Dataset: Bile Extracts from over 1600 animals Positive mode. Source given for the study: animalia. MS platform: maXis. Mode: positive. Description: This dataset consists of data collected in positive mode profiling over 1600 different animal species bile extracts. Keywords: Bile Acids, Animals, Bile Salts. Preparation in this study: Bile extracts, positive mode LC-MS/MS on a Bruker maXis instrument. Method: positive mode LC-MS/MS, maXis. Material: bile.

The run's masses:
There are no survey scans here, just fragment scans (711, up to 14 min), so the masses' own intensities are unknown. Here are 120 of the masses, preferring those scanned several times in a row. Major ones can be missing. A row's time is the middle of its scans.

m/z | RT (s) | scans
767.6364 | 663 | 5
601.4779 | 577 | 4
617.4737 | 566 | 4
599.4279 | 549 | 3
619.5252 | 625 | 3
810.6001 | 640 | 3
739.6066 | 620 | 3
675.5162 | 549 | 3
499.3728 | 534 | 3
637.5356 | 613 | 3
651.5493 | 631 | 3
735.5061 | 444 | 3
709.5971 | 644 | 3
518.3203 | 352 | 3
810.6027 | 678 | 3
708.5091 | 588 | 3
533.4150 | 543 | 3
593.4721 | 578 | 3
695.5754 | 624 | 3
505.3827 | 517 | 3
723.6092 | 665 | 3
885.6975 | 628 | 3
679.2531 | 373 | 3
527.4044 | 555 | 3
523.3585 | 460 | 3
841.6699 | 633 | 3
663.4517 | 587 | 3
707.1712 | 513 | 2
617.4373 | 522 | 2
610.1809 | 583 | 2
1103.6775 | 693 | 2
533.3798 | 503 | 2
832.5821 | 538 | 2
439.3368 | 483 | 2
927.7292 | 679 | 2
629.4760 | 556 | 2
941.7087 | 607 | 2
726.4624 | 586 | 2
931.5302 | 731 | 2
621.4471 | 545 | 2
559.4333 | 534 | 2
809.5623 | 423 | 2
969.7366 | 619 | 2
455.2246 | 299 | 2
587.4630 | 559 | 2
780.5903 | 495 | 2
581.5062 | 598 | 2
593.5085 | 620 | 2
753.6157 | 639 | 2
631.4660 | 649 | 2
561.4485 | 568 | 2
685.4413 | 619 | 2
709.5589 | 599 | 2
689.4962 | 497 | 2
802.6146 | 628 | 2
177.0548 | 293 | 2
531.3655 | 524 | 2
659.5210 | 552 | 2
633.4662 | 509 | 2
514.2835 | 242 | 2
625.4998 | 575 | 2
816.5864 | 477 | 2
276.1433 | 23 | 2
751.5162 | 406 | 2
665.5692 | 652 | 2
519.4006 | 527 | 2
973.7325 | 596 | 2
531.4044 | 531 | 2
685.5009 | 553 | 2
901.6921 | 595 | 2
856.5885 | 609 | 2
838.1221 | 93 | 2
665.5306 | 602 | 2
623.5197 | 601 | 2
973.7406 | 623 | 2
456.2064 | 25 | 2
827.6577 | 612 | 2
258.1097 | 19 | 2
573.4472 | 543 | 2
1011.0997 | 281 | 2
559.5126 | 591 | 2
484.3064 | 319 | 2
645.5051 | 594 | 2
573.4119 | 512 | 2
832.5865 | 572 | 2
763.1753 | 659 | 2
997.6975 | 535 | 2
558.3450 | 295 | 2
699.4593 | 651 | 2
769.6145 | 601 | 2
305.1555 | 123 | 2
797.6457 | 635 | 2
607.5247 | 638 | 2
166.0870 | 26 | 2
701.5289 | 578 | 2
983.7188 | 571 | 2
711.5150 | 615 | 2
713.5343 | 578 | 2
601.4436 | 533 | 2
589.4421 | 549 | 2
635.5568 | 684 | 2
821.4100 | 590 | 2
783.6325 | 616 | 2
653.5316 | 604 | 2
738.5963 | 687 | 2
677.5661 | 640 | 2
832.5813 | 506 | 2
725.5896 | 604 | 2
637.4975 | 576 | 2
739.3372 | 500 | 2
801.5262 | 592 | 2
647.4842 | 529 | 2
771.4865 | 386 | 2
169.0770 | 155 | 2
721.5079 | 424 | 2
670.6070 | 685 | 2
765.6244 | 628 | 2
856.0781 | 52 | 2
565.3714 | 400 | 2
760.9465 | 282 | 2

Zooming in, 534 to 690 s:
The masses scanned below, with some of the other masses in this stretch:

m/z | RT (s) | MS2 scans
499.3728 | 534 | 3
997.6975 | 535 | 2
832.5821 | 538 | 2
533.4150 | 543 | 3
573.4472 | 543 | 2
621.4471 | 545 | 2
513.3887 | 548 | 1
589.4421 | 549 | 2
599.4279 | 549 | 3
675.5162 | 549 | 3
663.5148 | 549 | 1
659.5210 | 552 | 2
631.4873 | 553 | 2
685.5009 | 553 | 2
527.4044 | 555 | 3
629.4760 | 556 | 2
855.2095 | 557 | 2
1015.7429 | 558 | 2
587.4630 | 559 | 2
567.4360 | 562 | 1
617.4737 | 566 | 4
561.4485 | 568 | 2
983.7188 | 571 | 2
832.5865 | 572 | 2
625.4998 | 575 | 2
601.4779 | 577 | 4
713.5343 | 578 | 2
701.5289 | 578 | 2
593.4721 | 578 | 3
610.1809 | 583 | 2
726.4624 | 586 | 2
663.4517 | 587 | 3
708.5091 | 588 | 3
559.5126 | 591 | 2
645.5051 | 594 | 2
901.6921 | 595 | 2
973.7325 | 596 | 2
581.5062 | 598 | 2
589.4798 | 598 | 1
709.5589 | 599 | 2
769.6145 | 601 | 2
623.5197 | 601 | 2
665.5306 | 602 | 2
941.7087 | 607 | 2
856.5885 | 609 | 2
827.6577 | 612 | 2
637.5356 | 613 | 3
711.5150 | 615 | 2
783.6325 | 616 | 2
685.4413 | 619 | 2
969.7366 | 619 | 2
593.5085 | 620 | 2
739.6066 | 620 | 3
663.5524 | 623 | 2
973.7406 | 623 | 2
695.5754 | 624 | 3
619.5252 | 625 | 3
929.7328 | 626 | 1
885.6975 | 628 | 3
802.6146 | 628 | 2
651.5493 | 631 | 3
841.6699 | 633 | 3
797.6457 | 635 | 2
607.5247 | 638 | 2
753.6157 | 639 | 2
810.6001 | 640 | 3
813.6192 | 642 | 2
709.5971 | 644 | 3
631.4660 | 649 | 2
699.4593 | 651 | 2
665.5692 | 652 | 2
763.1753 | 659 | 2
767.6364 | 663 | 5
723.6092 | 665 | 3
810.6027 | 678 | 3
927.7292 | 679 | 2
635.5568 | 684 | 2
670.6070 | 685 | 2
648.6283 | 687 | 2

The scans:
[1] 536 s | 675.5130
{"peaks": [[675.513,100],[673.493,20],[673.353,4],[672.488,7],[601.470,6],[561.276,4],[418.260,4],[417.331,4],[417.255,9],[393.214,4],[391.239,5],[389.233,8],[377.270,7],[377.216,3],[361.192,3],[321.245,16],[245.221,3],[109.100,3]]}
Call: Tentative composition C39H72NaO7+. This ion alone may not settle the call.

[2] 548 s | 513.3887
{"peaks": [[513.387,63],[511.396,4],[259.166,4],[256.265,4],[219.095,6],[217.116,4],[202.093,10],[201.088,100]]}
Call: Tentative composition C28H53N2O6+. This scan alone may not settle the call.
Peaks: 201.088 C8H13N2O4+ | 219.095 C8H15N2O5+ | 256.265 C16H34NO+ | 513.387 C28H53N2O6+ precursor

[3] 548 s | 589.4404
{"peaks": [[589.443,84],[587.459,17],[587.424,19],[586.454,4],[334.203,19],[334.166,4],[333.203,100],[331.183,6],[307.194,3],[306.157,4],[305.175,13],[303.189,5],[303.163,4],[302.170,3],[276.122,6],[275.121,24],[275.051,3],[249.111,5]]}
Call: Tentative composition C34H62NaO6+. This ion alone may not settle the call.
Peaks: 305.175 C18H25O4+ | 333.203 C18H30NaO4+ | 589.443 C34H62NaO6+ precursor

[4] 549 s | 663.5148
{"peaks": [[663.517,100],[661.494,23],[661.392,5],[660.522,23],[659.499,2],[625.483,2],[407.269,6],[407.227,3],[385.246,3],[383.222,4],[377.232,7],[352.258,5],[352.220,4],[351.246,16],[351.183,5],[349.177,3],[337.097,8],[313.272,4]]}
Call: Tentative composition C38H72NaO7+. This scan alone may not settle the call.

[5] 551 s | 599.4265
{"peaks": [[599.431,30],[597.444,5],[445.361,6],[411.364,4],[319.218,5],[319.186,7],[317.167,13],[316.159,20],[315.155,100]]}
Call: Tentative composition C35H60NaO6+. This ion alone may not settle the call.
Peaks: 315.155 C17H24NaO4+ | 319.186 C17H28NaO4+ | 445.361 C27H50NaO3+ | 599.431 C35H60NaO6+ precursor

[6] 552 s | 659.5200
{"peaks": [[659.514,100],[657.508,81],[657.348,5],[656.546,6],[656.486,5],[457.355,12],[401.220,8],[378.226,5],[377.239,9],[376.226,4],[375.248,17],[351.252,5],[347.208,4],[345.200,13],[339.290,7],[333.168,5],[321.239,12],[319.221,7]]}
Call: Ion formula C39H72NaO6+; adduct and structure open. This scan alone may not settle the call.

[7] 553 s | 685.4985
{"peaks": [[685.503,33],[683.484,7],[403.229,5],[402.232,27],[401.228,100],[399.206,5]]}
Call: Tentative composition C40H70NaO7+.
Peaks: 401.228 C22H34NaO5+ | 685.503 C40H70NaO7+ precursor

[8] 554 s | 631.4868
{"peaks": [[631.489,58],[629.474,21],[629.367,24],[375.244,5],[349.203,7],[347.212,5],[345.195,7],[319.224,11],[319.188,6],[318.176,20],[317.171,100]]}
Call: Likely formula C37H68O6 ([M+Na]+, ion C37H68NaO6+). This scan alone may not settle the call.
Peaks: 317.171 C17H26NaO4+ | 631.489 C37H68NaO6+ precursor

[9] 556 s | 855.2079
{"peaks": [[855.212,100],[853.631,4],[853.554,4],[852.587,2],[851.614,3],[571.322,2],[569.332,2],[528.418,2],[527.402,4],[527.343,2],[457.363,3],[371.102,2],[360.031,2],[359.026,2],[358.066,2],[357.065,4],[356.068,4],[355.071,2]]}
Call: Tentative composition C42H40NaO18+. This scan alone may not settle the call.

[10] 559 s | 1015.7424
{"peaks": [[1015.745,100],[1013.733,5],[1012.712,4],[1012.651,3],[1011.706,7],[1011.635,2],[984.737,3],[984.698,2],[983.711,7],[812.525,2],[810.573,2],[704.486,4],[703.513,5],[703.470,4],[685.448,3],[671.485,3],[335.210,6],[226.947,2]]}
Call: Precursor loses CH5N to 984.698, CH4O to 983.711.

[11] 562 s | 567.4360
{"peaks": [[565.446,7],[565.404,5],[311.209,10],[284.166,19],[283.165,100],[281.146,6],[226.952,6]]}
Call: Candidate ion formulas, none certain: C32H59N2O6+ 0.17.

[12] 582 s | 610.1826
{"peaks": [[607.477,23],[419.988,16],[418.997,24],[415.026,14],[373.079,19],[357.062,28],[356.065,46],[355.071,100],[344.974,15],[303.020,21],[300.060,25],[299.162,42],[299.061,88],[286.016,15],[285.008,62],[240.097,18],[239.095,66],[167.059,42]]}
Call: Likely siloxane background ion. This scan alone may not settle the call.

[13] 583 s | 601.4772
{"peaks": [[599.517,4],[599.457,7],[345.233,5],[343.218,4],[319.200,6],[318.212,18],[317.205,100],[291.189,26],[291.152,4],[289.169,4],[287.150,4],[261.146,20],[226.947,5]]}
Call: Candidate ion formulas, none certain: C33H65N2O7+ 0.20.

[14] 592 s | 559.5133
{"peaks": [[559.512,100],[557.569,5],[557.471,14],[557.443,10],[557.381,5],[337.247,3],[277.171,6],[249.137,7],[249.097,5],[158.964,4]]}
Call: Ion formula C34H68N2NaO2+; adduct and structure open. This ion alone may not settle the call.

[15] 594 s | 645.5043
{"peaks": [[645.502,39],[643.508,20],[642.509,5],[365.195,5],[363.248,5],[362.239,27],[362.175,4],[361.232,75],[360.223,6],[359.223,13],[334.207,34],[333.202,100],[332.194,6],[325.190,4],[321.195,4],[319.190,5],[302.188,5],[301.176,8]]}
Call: Tentative composition C38H70NaO6+. This ion alone may not settle the call.
Peaks: 301.176 C17H26NaO3+ | 333.202 C18H30NaO4+ | 361.232 C20H34NaO4+ | 363.248 C20H36NaO4+ | 365.195 C18H30NaO6+ | 645.502 C38H70NaO6+ precursor

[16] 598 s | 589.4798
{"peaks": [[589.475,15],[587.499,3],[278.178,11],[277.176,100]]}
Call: Likely formula C35H66O5 ([M+Na]+, ion C35H66NaO5+). This scan alone may not settle the call.
Peaks: 277.176 C15H26NaO3+ | 589.475 C35H66NaO5+ precursor

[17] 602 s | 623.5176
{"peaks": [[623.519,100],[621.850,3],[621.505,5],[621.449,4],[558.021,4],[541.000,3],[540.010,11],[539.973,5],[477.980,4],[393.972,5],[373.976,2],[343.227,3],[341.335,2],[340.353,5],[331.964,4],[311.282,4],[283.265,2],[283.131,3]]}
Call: Likely inorganic or metal-containing ion. This scan alone may not settle the call.

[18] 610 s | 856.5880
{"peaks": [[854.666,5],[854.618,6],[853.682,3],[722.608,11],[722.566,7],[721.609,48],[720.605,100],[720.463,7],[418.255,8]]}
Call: Tentatively the lipid PC 40:6 (C48H84NO8P, [M+Na]+). This ion alone may not settle the call.

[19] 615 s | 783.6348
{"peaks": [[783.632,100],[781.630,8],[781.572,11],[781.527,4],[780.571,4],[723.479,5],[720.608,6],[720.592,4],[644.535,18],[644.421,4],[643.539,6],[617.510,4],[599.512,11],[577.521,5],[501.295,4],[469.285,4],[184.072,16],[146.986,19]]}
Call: Tentative composition C45H88N2O6P+.
Peaks: 184.072 C5H15NO4P+ | 599.512 C36H72O4P+ | 643.539 C38H76O5P+ | 644.535 C37H75NO5P+ | 783.632 C45H88N2O6P+ precursor

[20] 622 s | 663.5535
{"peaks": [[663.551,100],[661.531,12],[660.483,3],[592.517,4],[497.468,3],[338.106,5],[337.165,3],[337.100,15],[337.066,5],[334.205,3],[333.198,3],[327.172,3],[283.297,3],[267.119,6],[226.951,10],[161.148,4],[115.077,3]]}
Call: Tentative composition C41H75O6+. This scan alone may not settle the call.

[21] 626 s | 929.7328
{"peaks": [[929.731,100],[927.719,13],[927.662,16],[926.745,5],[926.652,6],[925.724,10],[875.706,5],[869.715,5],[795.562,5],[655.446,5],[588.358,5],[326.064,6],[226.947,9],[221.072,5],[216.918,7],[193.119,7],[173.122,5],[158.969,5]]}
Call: Precursor loses 3 H2O to 875.706, C2H4O2 to 869.715.

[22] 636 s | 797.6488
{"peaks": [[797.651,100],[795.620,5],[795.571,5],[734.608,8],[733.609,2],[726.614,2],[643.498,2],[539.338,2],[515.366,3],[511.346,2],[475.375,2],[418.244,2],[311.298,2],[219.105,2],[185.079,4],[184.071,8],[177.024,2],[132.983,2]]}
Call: Precursor ion composition C46H90N2O6P+; no structure assigned.
Peaks: 184.071 C5H15NO4P+ | 726.614 C43H85NO5P+ (C3H5NO lost) | 797.651 C46H90N2O6P+ precursor

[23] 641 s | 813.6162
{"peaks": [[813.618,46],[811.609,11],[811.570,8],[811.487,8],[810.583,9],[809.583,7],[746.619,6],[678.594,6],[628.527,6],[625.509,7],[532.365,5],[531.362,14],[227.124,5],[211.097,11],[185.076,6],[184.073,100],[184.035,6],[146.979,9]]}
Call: Tentative composition C45H86N2O8P+.
Peaks: 184.035 C4H11NO5P+ | 184.073 C5H15NO4P+ | 211.097 C11H15O4+ | 628.527 C40H70NO4+ | 678.594 C42H81NO3P+ | 813.618 C45H86N2O8P+ precursor

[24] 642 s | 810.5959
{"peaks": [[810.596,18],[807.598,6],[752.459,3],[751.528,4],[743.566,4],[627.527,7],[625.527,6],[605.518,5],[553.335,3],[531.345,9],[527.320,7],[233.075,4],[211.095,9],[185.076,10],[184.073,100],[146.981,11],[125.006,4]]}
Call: Probably PC 38:4, C46H84NO8P, as [M+H]+.
Peaks: 184.073 C5H15NO4P+ | 211.095 C11H15O4+ | 531.345 C28H52O7P+ | 605.518 C38H69O5+ | 810.596 C46H85NO8P+ precursor

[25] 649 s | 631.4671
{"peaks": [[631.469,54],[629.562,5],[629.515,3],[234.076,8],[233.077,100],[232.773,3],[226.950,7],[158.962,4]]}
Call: Likely formula C40H64O4 ([M+Na]+, ion C40H64NaO4+).
Candidates for C40H64O4 [M+Na]+, with the chance of each: CCC(CCC(C)C1CCC2C3CCC4CC(OC(=O)CCc5ccc(OC)c(OC)c5)CCC4(C)C3CCC12C)C(C)C (in silico) (0.14) | none of these (0.86)
Peaks: 233.077 C11H14NaO4+ | 631.469 C40H64NaO4+ precursor

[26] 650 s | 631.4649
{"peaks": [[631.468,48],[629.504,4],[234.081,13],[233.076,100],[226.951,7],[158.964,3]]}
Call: Likely formula C40H64O4 ([M+Na]+, ion C40H64NaO4+).
Candidates for C40H64O4 [M+Na]+, with the chance of each: CCC(CCC(C)C1CCC2C3CCC4CC(OC(=O)CCc5ccc(OC)c(OC)c5)CCC4(C)C3CCC12C)C(C)C (in silico) (0.14) | none of these (0.86)
Peaks: 233.076 C11H14NaO4+ | 631.468 C40H64NaO4+ precursor

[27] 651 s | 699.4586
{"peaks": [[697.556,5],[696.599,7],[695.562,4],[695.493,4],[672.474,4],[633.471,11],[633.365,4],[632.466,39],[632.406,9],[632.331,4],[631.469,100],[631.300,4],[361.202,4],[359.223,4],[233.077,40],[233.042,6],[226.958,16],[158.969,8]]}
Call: Candidate ion formulas, none certain: C38H68O9P+ 0.13.

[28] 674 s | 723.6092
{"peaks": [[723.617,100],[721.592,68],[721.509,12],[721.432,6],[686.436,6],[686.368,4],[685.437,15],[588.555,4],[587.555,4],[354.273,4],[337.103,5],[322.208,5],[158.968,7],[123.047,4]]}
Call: Candidate ion formulas, none certain: C42H84NaO7+ 0.08.

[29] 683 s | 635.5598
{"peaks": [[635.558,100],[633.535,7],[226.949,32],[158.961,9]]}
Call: Likely inorganic or metal-containing ion.

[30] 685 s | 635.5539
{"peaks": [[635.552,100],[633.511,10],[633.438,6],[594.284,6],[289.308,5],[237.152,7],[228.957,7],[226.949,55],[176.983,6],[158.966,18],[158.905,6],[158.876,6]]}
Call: Likely inorganic or metal-containing ion. This scan alone may not settle the call.

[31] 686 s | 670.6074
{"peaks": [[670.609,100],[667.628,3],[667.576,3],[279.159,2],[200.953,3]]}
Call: Tentative composition C44H80NO3+. This scan alone may not settle the call.

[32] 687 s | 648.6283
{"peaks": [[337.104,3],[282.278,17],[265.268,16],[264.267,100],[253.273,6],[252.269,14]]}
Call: Level 3: Cer 18:1;O2/24:1 | C42H81NO3 | [M+H]+.
Peaks: 252.269 C17H34N+ | 264.267 C18H34N+ | 282.278 C18H36NO+

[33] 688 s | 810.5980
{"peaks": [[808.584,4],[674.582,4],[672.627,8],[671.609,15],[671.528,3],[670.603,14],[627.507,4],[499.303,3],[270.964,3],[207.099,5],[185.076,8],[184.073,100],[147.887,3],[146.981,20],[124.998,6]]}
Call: Probably PC 38:4, C46H84NO8P, as [M+H]+.
Peaks: 184.073 C5H15NO4P+ | 672.627 C44H82NO3+

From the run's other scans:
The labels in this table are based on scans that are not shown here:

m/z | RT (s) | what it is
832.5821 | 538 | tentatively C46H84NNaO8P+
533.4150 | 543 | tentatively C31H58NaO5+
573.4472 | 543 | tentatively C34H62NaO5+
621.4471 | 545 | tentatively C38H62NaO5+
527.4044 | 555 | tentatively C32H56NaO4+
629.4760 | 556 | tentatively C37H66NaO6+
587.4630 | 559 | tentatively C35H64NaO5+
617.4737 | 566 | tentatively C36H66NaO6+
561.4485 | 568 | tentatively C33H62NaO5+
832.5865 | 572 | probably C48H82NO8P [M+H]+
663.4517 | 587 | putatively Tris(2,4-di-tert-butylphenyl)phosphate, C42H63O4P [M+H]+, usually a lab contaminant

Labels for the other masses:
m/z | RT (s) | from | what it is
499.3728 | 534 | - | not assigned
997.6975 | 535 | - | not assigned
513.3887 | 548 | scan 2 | tentatively C28H53N2O6+
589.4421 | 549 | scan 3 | tentatively C34H62NaO6+
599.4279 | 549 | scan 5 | tentatively C35H60NaO6+
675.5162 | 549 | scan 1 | tentatively C39H72NaO7+
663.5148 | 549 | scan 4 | tentatively C38H72NaO7+
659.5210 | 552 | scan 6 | probably C39H72NaO6+
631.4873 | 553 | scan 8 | probably C37H68O6 [M+Na]+
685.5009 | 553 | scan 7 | tentatively C40H70NaO7+
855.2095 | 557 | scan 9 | tentatively C42H40NaO18+
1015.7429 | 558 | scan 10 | not assigned
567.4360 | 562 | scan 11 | not assigned
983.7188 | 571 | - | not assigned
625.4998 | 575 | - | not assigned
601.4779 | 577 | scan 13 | not assigned
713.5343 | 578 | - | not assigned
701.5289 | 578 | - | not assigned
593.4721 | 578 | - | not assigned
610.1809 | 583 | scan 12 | probably a siloxane background ion
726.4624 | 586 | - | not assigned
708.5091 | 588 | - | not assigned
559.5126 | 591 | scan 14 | probably C34H68N2NaO2+
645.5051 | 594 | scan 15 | tentatively C38H70NaO6+
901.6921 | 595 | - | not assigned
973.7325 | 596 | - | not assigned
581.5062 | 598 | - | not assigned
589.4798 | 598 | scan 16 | probably C35H66O5 [M+Na]+
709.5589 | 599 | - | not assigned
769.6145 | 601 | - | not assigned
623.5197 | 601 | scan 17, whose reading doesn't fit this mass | not assigned
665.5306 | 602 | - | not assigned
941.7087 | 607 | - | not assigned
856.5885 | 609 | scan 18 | tentatively PC 40:6, C48H84NO8P [M+Na]+
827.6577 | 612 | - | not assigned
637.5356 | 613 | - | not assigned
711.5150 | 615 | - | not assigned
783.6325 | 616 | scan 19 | tentatively C45H88N2O6P+
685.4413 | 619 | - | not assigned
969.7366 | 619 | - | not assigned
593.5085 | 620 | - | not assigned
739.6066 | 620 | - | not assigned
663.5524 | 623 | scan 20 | tentatively C41H75O6+
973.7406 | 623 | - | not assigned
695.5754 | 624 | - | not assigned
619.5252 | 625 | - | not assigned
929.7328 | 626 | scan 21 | not assigned
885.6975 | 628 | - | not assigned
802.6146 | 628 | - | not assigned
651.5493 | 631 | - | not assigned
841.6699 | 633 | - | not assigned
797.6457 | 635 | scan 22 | C46H90N2O6P+
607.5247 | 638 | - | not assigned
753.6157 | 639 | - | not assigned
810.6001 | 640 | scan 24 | likely PC 38:4, C46H84NO8P [M+H]+
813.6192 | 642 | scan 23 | tentatively C45H86N2O8P+
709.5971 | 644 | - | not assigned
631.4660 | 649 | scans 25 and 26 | probably C40H64O4 [M+Na]+
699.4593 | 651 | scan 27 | not assigned
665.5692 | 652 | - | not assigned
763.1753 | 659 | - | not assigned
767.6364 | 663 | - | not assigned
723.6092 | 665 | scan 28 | not assigned
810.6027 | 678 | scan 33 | likely PC 38:4, C46H84NO8P [M+H]+
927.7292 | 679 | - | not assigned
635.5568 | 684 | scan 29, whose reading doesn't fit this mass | not assigned
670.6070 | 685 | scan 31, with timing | tentatively C44H80NO3+, though it may just be [M+Na]+ of the molecule that gives 648.6283 (Cer 18:1;O2/24:1)
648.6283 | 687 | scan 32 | Cer 18:1;O2/24:1, C42H81NO3 [M+H]+